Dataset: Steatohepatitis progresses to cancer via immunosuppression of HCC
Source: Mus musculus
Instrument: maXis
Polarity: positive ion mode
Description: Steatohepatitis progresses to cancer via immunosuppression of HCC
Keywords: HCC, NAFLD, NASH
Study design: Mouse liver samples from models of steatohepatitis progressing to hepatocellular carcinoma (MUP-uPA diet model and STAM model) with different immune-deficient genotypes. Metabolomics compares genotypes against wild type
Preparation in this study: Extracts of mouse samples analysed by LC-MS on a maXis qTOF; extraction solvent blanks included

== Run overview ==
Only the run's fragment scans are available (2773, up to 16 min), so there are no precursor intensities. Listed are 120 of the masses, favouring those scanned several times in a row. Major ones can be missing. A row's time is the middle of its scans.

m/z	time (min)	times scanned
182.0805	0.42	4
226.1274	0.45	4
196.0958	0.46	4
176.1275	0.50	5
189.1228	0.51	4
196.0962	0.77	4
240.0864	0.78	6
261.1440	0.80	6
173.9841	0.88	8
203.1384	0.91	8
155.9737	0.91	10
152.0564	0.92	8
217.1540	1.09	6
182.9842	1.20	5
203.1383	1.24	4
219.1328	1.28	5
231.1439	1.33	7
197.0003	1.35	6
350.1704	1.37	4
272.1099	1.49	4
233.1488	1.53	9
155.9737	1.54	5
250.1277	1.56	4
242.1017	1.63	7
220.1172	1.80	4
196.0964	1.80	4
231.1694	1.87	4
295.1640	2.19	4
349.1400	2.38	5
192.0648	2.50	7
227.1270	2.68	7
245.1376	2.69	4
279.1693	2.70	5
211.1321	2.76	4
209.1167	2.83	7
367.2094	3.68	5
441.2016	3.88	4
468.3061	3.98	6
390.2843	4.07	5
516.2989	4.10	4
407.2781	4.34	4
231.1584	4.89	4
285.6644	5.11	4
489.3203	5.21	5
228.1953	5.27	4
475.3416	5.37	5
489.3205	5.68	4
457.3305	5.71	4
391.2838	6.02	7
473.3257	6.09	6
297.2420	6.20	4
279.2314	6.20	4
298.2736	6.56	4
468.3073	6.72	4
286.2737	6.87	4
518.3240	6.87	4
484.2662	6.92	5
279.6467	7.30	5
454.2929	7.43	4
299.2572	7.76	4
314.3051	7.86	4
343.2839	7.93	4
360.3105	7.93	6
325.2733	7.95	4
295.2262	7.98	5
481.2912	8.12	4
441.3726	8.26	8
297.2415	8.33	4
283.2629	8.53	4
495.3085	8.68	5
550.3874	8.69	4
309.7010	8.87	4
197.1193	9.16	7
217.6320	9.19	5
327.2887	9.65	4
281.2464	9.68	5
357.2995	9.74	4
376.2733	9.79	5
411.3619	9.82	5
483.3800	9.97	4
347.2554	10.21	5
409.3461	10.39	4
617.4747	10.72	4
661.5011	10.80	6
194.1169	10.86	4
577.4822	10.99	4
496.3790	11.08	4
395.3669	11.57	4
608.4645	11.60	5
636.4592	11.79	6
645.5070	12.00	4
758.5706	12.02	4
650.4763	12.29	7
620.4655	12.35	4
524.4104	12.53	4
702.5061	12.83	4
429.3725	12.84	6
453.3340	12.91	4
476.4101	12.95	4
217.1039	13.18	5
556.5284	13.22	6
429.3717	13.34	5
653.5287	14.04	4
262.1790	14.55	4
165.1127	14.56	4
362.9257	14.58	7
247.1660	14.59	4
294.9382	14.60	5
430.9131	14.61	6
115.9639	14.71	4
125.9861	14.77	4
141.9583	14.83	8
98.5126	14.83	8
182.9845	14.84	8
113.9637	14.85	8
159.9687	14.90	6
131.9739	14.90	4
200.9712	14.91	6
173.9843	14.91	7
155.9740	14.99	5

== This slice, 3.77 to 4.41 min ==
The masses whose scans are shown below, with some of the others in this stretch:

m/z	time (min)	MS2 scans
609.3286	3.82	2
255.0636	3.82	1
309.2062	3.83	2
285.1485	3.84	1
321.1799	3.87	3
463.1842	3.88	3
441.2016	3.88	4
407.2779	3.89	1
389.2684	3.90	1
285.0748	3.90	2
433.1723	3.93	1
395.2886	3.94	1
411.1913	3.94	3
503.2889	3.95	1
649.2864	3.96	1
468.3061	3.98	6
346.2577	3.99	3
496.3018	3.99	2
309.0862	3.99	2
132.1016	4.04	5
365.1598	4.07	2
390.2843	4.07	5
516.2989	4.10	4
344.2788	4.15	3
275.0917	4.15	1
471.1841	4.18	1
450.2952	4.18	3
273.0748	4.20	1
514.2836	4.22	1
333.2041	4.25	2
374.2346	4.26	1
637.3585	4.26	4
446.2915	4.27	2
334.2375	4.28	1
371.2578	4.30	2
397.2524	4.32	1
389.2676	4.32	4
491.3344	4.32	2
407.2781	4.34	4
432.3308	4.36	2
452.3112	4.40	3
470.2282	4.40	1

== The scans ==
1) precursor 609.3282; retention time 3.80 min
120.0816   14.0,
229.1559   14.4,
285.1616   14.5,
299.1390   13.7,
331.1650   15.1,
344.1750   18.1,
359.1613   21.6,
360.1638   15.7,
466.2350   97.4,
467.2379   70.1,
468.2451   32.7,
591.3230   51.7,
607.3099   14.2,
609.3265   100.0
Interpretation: Ion C33H45N4O7+, likely [M+H]+ of C33H44N4O7; structure open. Confidence 0.90. Class: Tetrapyrroles and derivatives. A better scan would help confirm this.
Peak assignments:
- 120.0816 C8H10N+
- 229.1559 C11H21N2O3+
- 285.1616 C22H21+
- 299.1390 C17H19N2O3+
- 331.1650 C18H23N2O4+
- 344.1750 C22H22N3O+
- 360.1638 C14H24N4O7+•
- 467.2379 C26H33N3O5+•
- 468.2451 C26H34N3O5+ (C7H11NO2 lost)
- 609.3265 C33H45N4O7+ precursor

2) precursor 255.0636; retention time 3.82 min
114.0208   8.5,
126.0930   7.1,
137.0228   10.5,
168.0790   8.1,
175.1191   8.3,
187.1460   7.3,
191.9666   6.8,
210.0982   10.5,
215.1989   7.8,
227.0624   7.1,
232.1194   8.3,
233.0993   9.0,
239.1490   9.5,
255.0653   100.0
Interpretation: Best ion formula, uncertain: C15H11O4+. A better scan would help confirm this.

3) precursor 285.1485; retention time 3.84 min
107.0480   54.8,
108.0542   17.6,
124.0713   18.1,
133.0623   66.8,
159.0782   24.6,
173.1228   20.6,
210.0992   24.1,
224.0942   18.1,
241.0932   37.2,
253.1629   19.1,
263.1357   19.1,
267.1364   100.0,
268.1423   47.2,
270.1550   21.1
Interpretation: Mass differences fit H2O to 267.1364. No confident formula. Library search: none.

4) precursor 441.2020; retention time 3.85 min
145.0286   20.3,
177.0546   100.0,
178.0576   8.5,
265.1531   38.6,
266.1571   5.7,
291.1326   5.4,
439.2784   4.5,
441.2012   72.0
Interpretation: Tentative: Diferuloyl putrescine (C24H28N2O6, [M+H]+), COc1cc(C=CC(=O)NCCCCNC(=O)C=Cc2ccc(O)c(OC)c2)ccc1O, or a close isomer. (Benzenoids > Phenols).
Peak assignments:
- 145.0286 C9H5O2+
- 177.0546 C10H9O3+
- 265.1531 C14H21N2O3+ (C10H8O3 lost)
- 441.2012 C24H29N2O6+ precursor

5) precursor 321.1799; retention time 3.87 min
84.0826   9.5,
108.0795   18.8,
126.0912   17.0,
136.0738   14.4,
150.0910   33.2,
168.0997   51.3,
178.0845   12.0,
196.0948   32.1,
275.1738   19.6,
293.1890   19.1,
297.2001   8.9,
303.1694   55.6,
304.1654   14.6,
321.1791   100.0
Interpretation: Ion C17H25N2O4+, likely [M+H]+ of C17H24N2O4; structure open.

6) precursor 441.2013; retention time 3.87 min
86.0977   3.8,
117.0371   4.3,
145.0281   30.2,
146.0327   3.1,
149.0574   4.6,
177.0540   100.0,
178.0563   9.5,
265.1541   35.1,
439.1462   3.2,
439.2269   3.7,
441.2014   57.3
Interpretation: Diferuloyl putrescine, COc1cc(C=CC(=O)NCCCCNC(=O)C=Cc2ccc(O)c(OC)c2)ccc1O; C24H28N2O6, [M+H]+. No standard was run. Confidence 0.91. Class: Cinnamic acids and derivatives.
Peak assignments:
- 145.0281 C9H5O2+
- 177.0540 C10H9O3+ feruloyl acylium
- 265.1541 C14H21N2O3+ (C10H8O3 lost)
- 441.2014 C24H29N2O6+ precursor
Chance of each structure for C24H28N2O6 [M+H]+:
- Diferuloyl putrescine, COc1cc(C=CC(=O)NCCCCNC(=O)C=Cc2ccc(O)c(OC)c2)ccc1O 0.91
- none of these 0.09

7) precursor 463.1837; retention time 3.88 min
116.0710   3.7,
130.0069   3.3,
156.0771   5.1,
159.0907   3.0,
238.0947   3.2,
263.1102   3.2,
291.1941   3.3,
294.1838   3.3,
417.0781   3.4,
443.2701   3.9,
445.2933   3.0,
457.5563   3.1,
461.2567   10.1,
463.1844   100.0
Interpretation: Appears at about the same time as scan 6, and together they fit one molecule, C24H28N2O6, as [M+H]+ there and [M+Na]+ here. The ion is then C24H28N2NaO6+.

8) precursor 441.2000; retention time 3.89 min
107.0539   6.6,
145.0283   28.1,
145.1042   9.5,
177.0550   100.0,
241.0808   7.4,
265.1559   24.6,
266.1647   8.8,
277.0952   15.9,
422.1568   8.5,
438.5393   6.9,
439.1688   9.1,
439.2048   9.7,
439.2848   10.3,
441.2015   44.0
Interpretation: Likely Diferuloyl putrescine, COc1cc(C=CC(=O)NCCCCNC(=O)C=Cc2ccc(O)c(OC)c2)ccc1O or a close isomer (C24H28N2O6, [M+H]+). Confidence 0.75. Class: Cinnamic acids and derivatives.
Peak assignments:
- 145.0283 C9H5O2+
- 177.0550 C10H9O3+
- 241.0808 C10H13N2O5+
- 265.1559 C14H21N2O3+ (C10H8O3 lost)
- 277.0952 C17H13N2O2+ (C7H16O4 lost)
- 441.2015 C24H29N2O6+ precursor
Chance of each structure for C24H28N2O6 [M+H]+:
- Diferuloyl putrescine, COc1cc(C=CC(=O)NCCCCNC(=O)C=Cc2ccc(O)c(OC)c2)ccc1O 0.43
- COc1ccc(C=CC(=O)NCCCCNC(=O)C=Cc2ccc(OC)c(O)c2)cc1O 0.10
- none of these 0.47

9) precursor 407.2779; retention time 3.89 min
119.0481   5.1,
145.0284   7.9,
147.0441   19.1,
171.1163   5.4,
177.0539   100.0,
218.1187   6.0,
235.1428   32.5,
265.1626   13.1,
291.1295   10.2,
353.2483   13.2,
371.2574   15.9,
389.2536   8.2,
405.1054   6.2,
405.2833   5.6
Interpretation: Ion C24H39O5+, likely [M+H]+ of C24H38O5; structure open. Confidence 0.71.
Peak assignments:
- 119.0481 C8H7O+
- 145.0284 C9H5O2+
- 147.0441 C9H7O2+
- 171.1163 C13H15+
- 177.0539 C10H9O3+
- 353.2483 C24H33O2+ (3 H2O lost)
- 371.2574 C24H35O3+ (2 H2O lost)

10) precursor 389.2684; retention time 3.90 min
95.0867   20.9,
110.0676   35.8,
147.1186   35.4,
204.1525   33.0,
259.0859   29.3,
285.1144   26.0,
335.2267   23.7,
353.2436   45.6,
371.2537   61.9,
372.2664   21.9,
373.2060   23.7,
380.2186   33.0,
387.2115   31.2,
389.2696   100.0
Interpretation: Best ion formula, uncertain: C24H37O4+. Some main peaks are unassigned, so the spectrum may be mixed.

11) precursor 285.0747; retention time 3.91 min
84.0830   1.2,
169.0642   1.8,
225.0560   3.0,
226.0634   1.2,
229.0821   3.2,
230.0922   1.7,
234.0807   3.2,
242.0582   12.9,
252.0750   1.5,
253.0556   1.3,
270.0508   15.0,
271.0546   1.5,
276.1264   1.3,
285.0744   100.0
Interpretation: Ion C16H13O5+, likely [M+H]+ of C16H12O5; structure open. Confidence 0.89. Class: Flavonoids.
Peak assignments:
- 169.0642 C12H9O+ (C4H4O4 lost)
- 242.0582 C14H10O4+•
- 270.0508 C15H10O5+•
- 285.0744 C16H13O5+ precursor
Chance of each structure:
- Glycitein, COc1cc2c(=O)c(-c3ccc(O)cc3)coc2cc1O as [M+H]+ 0.07
- 2-(3-hydroxy-4-methoxyphenyl)chromenylium-5,7-diol, COc1ccc(-c2ccc3c(O)cc(O)cc3[o+]2)cc1O as [M]+ 0.03
- biochanin A, COc1ccc(-c2coc3cc(O)cc(O)c3c2=O)cc1 as [M+H]+ 0.03
- none of these 0.87

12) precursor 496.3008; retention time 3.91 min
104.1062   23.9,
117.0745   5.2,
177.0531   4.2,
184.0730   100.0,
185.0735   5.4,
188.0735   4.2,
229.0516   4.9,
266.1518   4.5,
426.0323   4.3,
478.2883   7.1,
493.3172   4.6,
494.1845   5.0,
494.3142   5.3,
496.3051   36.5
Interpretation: Ion C23H47NO8P+, likely [M+H]+ of C23H46NO8P; structure open. Confidence 0.81. Class: Glycerophospholipids.
Peak assignments:
- 104.1062 C5H14NO+
- 177.0531 C10H9O3+
- 184.0730 C5H15NO4P+
- 496.3051 C23H47NO8P+ precursor

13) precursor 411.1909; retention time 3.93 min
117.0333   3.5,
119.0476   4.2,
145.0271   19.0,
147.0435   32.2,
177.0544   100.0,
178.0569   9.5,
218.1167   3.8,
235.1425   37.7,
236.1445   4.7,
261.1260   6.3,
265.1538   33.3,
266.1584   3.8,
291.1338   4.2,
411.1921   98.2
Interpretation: [M+H]+ of C23H26N2O5, probably COc1cc(C=CC(=O)NCCCCNC(=O)C=Cc2ccc(O)cc2)ccc1O. Confidence 0.72. Class: Cinnamic acids and derivatives.
Peak assignments:
- 145.0271 C9H5O2+
- 147.0435 C9H7O2+ coumaroyl acylium
- 177.0544 C10H9O3+ feruloyl acylium
- 235.1425 C13H19N2O2+ (C10H8O3 lost)
- 261.1260 C19H17O+ (C4H10N2O4 lost)
- 265.1538 C14H21N2O3+ (C9H6O2 lost)
- 291.1338 C15H19N2O4+ (C8H8O lost)
- 411.1921 C23H27N2O5+ precursor
Chance of each structure for C23H26N2O5 [M+H]+:
- COc1cc(C=CC(=O)NCCCCNC(=O)C=Cc2ccc(O)cc2)ccc1O 0.72
- Coumaroyl feruloylputrescine, COc1cc(C=CC(=O)N(CCCCN)C(=O)C=Cc2ccc(O)cc2)ccc1O 0.04
- none of these 0.24

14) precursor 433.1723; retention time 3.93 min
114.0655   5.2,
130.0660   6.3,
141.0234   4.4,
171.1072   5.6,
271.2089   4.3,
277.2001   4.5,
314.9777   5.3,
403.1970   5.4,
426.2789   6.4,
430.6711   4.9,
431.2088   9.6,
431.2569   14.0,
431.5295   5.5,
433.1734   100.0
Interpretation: Appears at about the same time as scan 13, and the two masses fit one molecule, C23H26N2O5, as [M+H]+ there and [M+Na]+ here. That would make the ion C23H26N2NaO5+.

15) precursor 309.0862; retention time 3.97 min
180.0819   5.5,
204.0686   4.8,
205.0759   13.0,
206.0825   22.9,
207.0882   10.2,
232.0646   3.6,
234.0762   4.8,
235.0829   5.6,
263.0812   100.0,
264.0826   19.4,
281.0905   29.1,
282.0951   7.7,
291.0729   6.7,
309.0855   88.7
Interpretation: [M+H]+ of C17H12N2O4, probably Flazin, O=C(O)c1cc2c([nH]c3ccccc32)c(-c2ccc(CO)o2)n1. Confidence 0.80. Class: Harmala alkaloids.
Peak assignments:
- 205.0759 C14H9N2+ (C3H4O4 lost)
- 206.0825 C14H10N2+•
- 263.0812 C16H11N2O2+ (CH2O2 lost)
- 281.0905 C16H13N2O3+ (CO lost)
- 309.0855 C17H13N2O4+ precursor
Chance of each structure for C17H12N2O4 [M+H]+:
- Flazin, O=C(O)c1cc2c([nH]c3ccccc32)c(-c2ccc(CO)o2)n1 0.80
- none of these 0.20

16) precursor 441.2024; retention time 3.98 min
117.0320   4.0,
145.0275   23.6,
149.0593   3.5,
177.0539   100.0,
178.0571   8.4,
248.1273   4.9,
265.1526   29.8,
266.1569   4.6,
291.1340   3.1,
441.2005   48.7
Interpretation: C24H28N2O6, seen as [M+H]+. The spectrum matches Diferuloyl putrescine, COc1cc(C=CC(=O)NCCCCNC(=O)C=Cc2ccc(O)c(OC)c2)ccc1O (MSI level 2). Belongs to Phenols.
Peak assignments:
- 145.0275 C9H5O2+
- 149.0593 C9H9O2+
- 177.0539 C10H9O3+ feruloyl acylium
- 248.1273 C14H18NO3+ (C10H11NO3 lost)
- 265.1526 C14H21N2O3+ (C10H8O3 lost)
- 291.1340 C15H19N2O4+ (C9H10O2 lost)
- 441.2005 C24H29N2O6+ precursor

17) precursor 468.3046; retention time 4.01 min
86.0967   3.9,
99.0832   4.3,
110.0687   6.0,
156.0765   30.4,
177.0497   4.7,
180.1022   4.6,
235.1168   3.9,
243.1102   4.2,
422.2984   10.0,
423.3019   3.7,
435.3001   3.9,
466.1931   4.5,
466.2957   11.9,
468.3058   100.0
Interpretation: Best ion formula, uncertain: C24H42N3O6+. A better scan would help confirm this. Confidence 0.76.
Peak assignments:
- 86.0967 C5H12N+
- 156.0765 C6H10N3O2+
- 177.0497 C5H9N2O5+
- 180.1022 C10H14NO2+
- 235.1168 C10H19O6+
- 243.1102 C11H17NO5+•
- 422.2984 C23H40N3O4+ (CH2O2 lost)
- 468.3058 C24H42N3O6+ precursor

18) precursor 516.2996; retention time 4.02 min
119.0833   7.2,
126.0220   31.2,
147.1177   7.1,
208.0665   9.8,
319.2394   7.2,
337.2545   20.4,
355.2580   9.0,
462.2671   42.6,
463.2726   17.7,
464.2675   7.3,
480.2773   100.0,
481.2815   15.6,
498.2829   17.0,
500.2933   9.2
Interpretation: Tentative: taurohyocholic acid (C26H45NO7S, [M+H]+), CC(CCC(=O)NCCS(=O)(=O)O)C1CCC2C3C(O)C(O)C4CC(O)CCC4(C)C3CCC12C, or a close isomer. Class: Lipids and lipid-like molecules / Steroids and steroid derivatives.
Peak assignments:
- 126.0220 C2H8NO3S+
- 319.2394 C24H31+
- 337.2545 C21H37OS+ (C5H9NO6 lost)
- 462.2671 C26H40NO4S+ (3 H2O lost)
- 464.2675 C22H42NO7S+ (C4H4 lost)
- 480.2773 C26H42NO5S+ (2 H2O lost)

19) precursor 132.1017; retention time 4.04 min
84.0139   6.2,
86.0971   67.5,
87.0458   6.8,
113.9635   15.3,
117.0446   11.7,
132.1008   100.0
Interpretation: Ion C6H14NO2+, likely [M+H]+ of C6H13NO2; structure open. Confidence 0.98. Class: Carboxylic acids and derivatives.
Peak assignments:
- 86.0971 C5H12N+ (CH2O2 lost)
- 132.1008 C6H14NO2+ precursor
Chance of each structure for C6H13NO2 [M+H]+:
- Isoleucine, CCC(C)C(N)C(=O)O 0.14
- butylaminomethyl formate, CCCCNCOC=O 0.04
- Leucine, CC(C)CC(N)C(=O)O 0.03
- none of these 0.79

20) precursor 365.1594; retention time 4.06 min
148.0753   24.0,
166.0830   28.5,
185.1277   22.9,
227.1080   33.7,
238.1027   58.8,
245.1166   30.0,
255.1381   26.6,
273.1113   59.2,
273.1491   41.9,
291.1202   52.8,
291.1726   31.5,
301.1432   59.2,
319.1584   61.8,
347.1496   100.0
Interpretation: Ion C19H25O7+, likely [M+H]+ of C19H24O7; structure open. Confidence 0.82.
Peak assignments:
- 245.1166 C15H17O3+ (C4H8O4 lost)
- 255.1381 C17H19O2+ (C2H6O5 lost)
- 273.1113 C16H17O4+ (C3H8O3 lost)
- 273.1491 C17H21O3+ (C2H4O4 lost)
- 291.1202 C16H19O5+ (C3H6O2 lost)
- 301.1432 C18H21O4+ (CH2O2 + H2O lost)
- 347.1496 C19H23O6+ (H2O lost)
Chance of each structure for C19H24O7 [M+H]+:
- CC(C)c1oc(=O)cc2c1C(O)C1OC(=O)C3(C)C(O)C(O)CC2(C)C13 0.29
- none of these 0.71

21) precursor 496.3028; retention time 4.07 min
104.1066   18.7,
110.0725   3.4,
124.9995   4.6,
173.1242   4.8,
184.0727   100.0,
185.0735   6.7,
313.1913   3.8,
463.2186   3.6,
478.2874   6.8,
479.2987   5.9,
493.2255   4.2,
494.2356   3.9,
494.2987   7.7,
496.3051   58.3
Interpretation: Ion C23H47NO8P+, likely [M+H]+ of C23H46NO8P; structure open. Confidence 0.93. Class: Glycerophospholipids.
Peak assignments:
- 104.1066 C5H14NO+
- 124.9995 C2H6O4P+
- 184.0727 C5H15NO4P+
- 496.3051 C23H47NO8P+ precursor

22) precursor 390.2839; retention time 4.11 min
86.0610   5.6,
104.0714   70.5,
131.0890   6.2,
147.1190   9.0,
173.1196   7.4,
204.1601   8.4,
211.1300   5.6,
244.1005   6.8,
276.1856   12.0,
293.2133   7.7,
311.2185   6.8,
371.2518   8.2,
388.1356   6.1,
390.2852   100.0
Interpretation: Low-mass fragments fit 104.0714 C4H10NO2+, 86.0610 C4H8NO+. Candidate ion formulas, none certain: C20H40NO6+, score 0.19. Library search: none.

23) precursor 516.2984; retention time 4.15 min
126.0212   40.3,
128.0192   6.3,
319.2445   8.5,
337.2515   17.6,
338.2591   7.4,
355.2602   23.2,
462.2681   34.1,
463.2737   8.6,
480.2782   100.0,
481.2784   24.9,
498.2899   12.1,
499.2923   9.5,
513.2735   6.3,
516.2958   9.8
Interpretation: Level 3: C26H45NO7S | [M+H]+ | taurohyocholic acid or isomer | CC(CCC(=O)NCCS(=O)(=O)O)C1CCC2C3C(O)C(O)C4CC(O)CCC4(C)C3CCC12C. Class: Steroids and steroid derivatives.
Peak assignments:
- 126.0212 C2H8NO3S+
- 319.2445 C21H35S+ (C5H11NO7 lost)
- 337.2515 C24H33O+
- 355.2602 C24H35O2+
- 462.2681 C26H40NO4S+ (3 H2O lost)
- 480.2782 C26H42NO5S+ (2 H2O lost)
- 498.2899 C26H44NO6S+ (H2O lost)
- 516.2958 C26H46NO7S+ precursor

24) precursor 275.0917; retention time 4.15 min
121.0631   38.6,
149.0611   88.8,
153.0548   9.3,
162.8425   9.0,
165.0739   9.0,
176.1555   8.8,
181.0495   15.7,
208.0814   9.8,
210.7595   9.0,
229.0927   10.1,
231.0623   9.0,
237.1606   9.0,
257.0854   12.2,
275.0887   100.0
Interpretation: Ion formula C15H15O5+; adduct and structure open. A better scan would help confirm this.

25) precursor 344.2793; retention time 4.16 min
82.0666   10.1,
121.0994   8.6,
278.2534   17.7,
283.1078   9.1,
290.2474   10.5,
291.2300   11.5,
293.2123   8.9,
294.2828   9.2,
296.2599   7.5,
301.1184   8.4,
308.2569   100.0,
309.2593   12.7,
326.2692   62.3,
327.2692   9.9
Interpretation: Ion formula C19H38NO4+; adduct and structure open. Confidence 0.98.
Peak assignments:
- 290.2474 C19H32NO+ (3 H2O lost)
- 291.2300 C19H31O2+ (2 H2O + NH3 lost)
- 296.2599 C18H34NO2+ (CH4O2 lost)
- 308.2569 C19H34NO2+ (2 H2O lost)
- 326.2692 C19H36NO3+ (H2O lost)

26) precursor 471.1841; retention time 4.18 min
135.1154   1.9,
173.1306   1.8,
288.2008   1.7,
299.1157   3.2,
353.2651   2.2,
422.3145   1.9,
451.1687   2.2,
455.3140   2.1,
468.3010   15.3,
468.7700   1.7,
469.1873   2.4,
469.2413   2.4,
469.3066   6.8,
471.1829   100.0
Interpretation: Best ion formula, uncertain: C20H32NaO11+. Another ion of the same compound would help confirm this.

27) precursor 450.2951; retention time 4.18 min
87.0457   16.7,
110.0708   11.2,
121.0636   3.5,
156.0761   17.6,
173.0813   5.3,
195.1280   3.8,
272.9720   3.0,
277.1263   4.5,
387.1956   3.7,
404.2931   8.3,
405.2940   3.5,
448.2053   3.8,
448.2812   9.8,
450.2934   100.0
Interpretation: Best ion formula, uncertain: C24H40N3O5+. A better scan would help confirm this.

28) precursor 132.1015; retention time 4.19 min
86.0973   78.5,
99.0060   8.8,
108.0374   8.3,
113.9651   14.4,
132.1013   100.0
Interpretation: Ion C6H14NO2+, likely [M+H]+ of C6H13NO2; structure open. Confidence 0.98. Class: Carboxylic acids and derivatives.
Peak assignments:
- 86.0973 C5H12N+ (CH2O2 lost)
- 132.1013 C6H14NO2+ precursor

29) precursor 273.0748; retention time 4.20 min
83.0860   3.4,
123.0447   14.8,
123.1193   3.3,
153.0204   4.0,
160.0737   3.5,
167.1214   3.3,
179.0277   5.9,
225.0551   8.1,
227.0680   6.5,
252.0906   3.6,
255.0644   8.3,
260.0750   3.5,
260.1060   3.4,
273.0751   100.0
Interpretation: Ion C15H13O5+, likely [M+H]+ of C15H12O5; structure open.

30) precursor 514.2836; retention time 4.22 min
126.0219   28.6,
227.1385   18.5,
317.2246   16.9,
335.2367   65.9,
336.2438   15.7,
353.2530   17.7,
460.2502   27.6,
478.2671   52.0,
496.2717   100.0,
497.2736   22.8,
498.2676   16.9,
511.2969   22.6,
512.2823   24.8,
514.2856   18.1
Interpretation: Ion C26H44NO7S+, likely [M+H]+ of C26H43NO7S; structure open. Confidence 0.72. Class: Steroids and steroid derivatives.
Peak assignments:
- 126.0219 C2H8NO3S+
- 317.2246 C24H29+
- 335.2367 C24H31O+
- 336.2438 C24H32O+•
- 353.2530 C17H37O7+ (C9H7NS lost)
- 460.2502 C26H38NO4S+ (3 H2O lost)
- 496.2717 C26H42NO6S+ (H2O lost)
- 514.2856 C26H44NO7S+ precursor
Chance of each structure for C26H43NO7S [M+H]+:
- 7-oxo-taurodeoxycholate, CC(CCC(=O)NCCS(=O)(=O)O)C1CCC2C3C(=O)CC4CC(O)CCC4(C)C3CC(O)C12C 0.38
- none of these 0.62

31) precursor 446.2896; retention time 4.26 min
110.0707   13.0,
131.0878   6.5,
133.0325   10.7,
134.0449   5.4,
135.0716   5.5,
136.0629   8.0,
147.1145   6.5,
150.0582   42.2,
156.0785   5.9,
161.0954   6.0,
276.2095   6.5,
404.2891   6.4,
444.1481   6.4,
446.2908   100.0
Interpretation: Best ion formula, uncertain: C26H40NO5+. A better scan would help confirm this.

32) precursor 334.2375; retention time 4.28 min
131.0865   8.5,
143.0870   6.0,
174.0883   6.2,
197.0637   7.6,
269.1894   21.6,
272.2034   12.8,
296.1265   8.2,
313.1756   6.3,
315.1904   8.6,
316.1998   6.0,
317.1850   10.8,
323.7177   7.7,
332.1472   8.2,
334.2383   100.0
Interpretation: Ion formula C20H32NO3+; adduct and structure open.

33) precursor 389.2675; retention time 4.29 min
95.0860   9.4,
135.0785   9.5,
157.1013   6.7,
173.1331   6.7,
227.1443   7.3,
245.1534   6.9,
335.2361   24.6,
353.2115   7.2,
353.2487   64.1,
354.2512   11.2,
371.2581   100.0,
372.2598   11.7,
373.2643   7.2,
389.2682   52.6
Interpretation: Ion formula C24H37O4+; adduct and structure open. Confidence 1.00. Class: Steroids and steroid derivatives.
Peak assignments:
- 95.0860 C7H11+
- 157.1013 C12H13+
- 173.1331 C13H17+
- 227.1443 C16H19O+ (C8H18O3 lost)
- 245.1534 C16H21O2+ (C8H16O2 lost)
- 335.2361 C24H31O+ (3 H2O lost)
- 353.2487 C24H33O2+ (2 H2O lost)
- 371.2581 C24H35O3+ (H2O lost)
- 389.2682 C24H37O4+ precursor

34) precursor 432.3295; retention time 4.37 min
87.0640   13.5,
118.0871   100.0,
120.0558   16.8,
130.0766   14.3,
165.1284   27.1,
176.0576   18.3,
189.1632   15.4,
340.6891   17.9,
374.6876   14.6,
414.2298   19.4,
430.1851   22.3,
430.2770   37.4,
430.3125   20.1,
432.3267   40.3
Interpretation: Low-mass fragments fit 118.0871 C5H12NO2+. No confident formula. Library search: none.

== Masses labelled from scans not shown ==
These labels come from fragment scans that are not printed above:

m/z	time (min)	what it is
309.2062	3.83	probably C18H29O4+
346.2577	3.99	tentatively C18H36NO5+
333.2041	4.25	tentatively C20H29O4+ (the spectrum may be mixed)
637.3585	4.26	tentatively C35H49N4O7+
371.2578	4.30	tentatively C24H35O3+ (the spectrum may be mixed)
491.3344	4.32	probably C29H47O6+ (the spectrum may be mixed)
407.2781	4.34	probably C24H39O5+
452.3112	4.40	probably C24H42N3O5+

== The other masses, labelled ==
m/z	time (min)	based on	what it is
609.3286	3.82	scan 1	probably C33H44N4O7 [M+H]+
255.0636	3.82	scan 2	tentatively C15H11O4+
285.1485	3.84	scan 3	unknown
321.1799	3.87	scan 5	probably C17H24N2O4 [M+H]+
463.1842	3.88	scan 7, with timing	probably [M+Na]+ of the molecule that gives 441.2016 (Diferuloyl putrescine)
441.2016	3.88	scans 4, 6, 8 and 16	Diferuloyl putrescine, C24H28N2O6 [M+H]+
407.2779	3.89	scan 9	probably C24H38O5 [M+H]+
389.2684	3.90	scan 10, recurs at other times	tentatively C24H37O4+ (the spectrum may be mixed) (perhaps background, or a peak's tail)
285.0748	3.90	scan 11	probably C16H12O5 [M+H]+
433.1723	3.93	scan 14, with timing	probably [M+Na]+ of the molecule that gives 411.1913 (C23H26N2O5)
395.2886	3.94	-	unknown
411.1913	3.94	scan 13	likely COc1cc(C=CC(=O)NCCCCNC(=O)C=Cc2ccc(O)cc2)ccc1O, C23H26N2O5 [M+H]+
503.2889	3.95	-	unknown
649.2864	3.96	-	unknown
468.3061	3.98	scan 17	tentatively C24H42N3O6+
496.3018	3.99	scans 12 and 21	probably C23H46NO8P [M+H]+
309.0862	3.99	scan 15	likely Flazin, C17H12N2O4 [M+H]+
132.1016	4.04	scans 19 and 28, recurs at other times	probably C6H13NO2 [M+H]+ (perhaps background, or a peak's tail)
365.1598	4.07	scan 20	probably C19H24O7 [M+H]+
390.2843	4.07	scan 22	unknown
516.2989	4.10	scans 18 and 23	tentatively taurohyocholic acid or an isomer, C26H45NO7S [M+H]+
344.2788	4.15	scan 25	C19H38NO4+
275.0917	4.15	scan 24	probably C15H15O5+
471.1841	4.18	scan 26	tentatively C20H32NaO11+
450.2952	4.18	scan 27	tentatively C24H40N3O5+
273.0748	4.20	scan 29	probably C15H12O5 [M+H]+
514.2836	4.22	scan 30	probably C26H43NO7S [M+H]+
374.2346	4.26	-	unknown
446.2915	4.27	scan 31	tentatively C26H40NO5+
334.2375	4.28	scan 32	probably C20H32NO3+
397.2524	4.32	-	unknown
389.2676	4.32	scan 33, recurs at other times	C24H37O4+ (perhaps background, or a peak's tail)
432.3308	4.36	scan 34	unknown
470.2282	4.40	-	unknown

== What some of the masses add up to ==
- At 3.88 min, 2 masses probably come from one molecule, Diferuloyl putrescine (C24H28N2O6): 441.2016 [M+H]+ and 463.1842 [M+Na]+.
- At 3.94 min, 2 masses probably come from one molecule, likely COc1cc(C=CC(=O)NCCCCNC(=O)C=Cc2ccc(O)cc2)ccc1O (C23H26N2O5): 411.1913 [M+H]+ and 433.1723 [M+Na]+.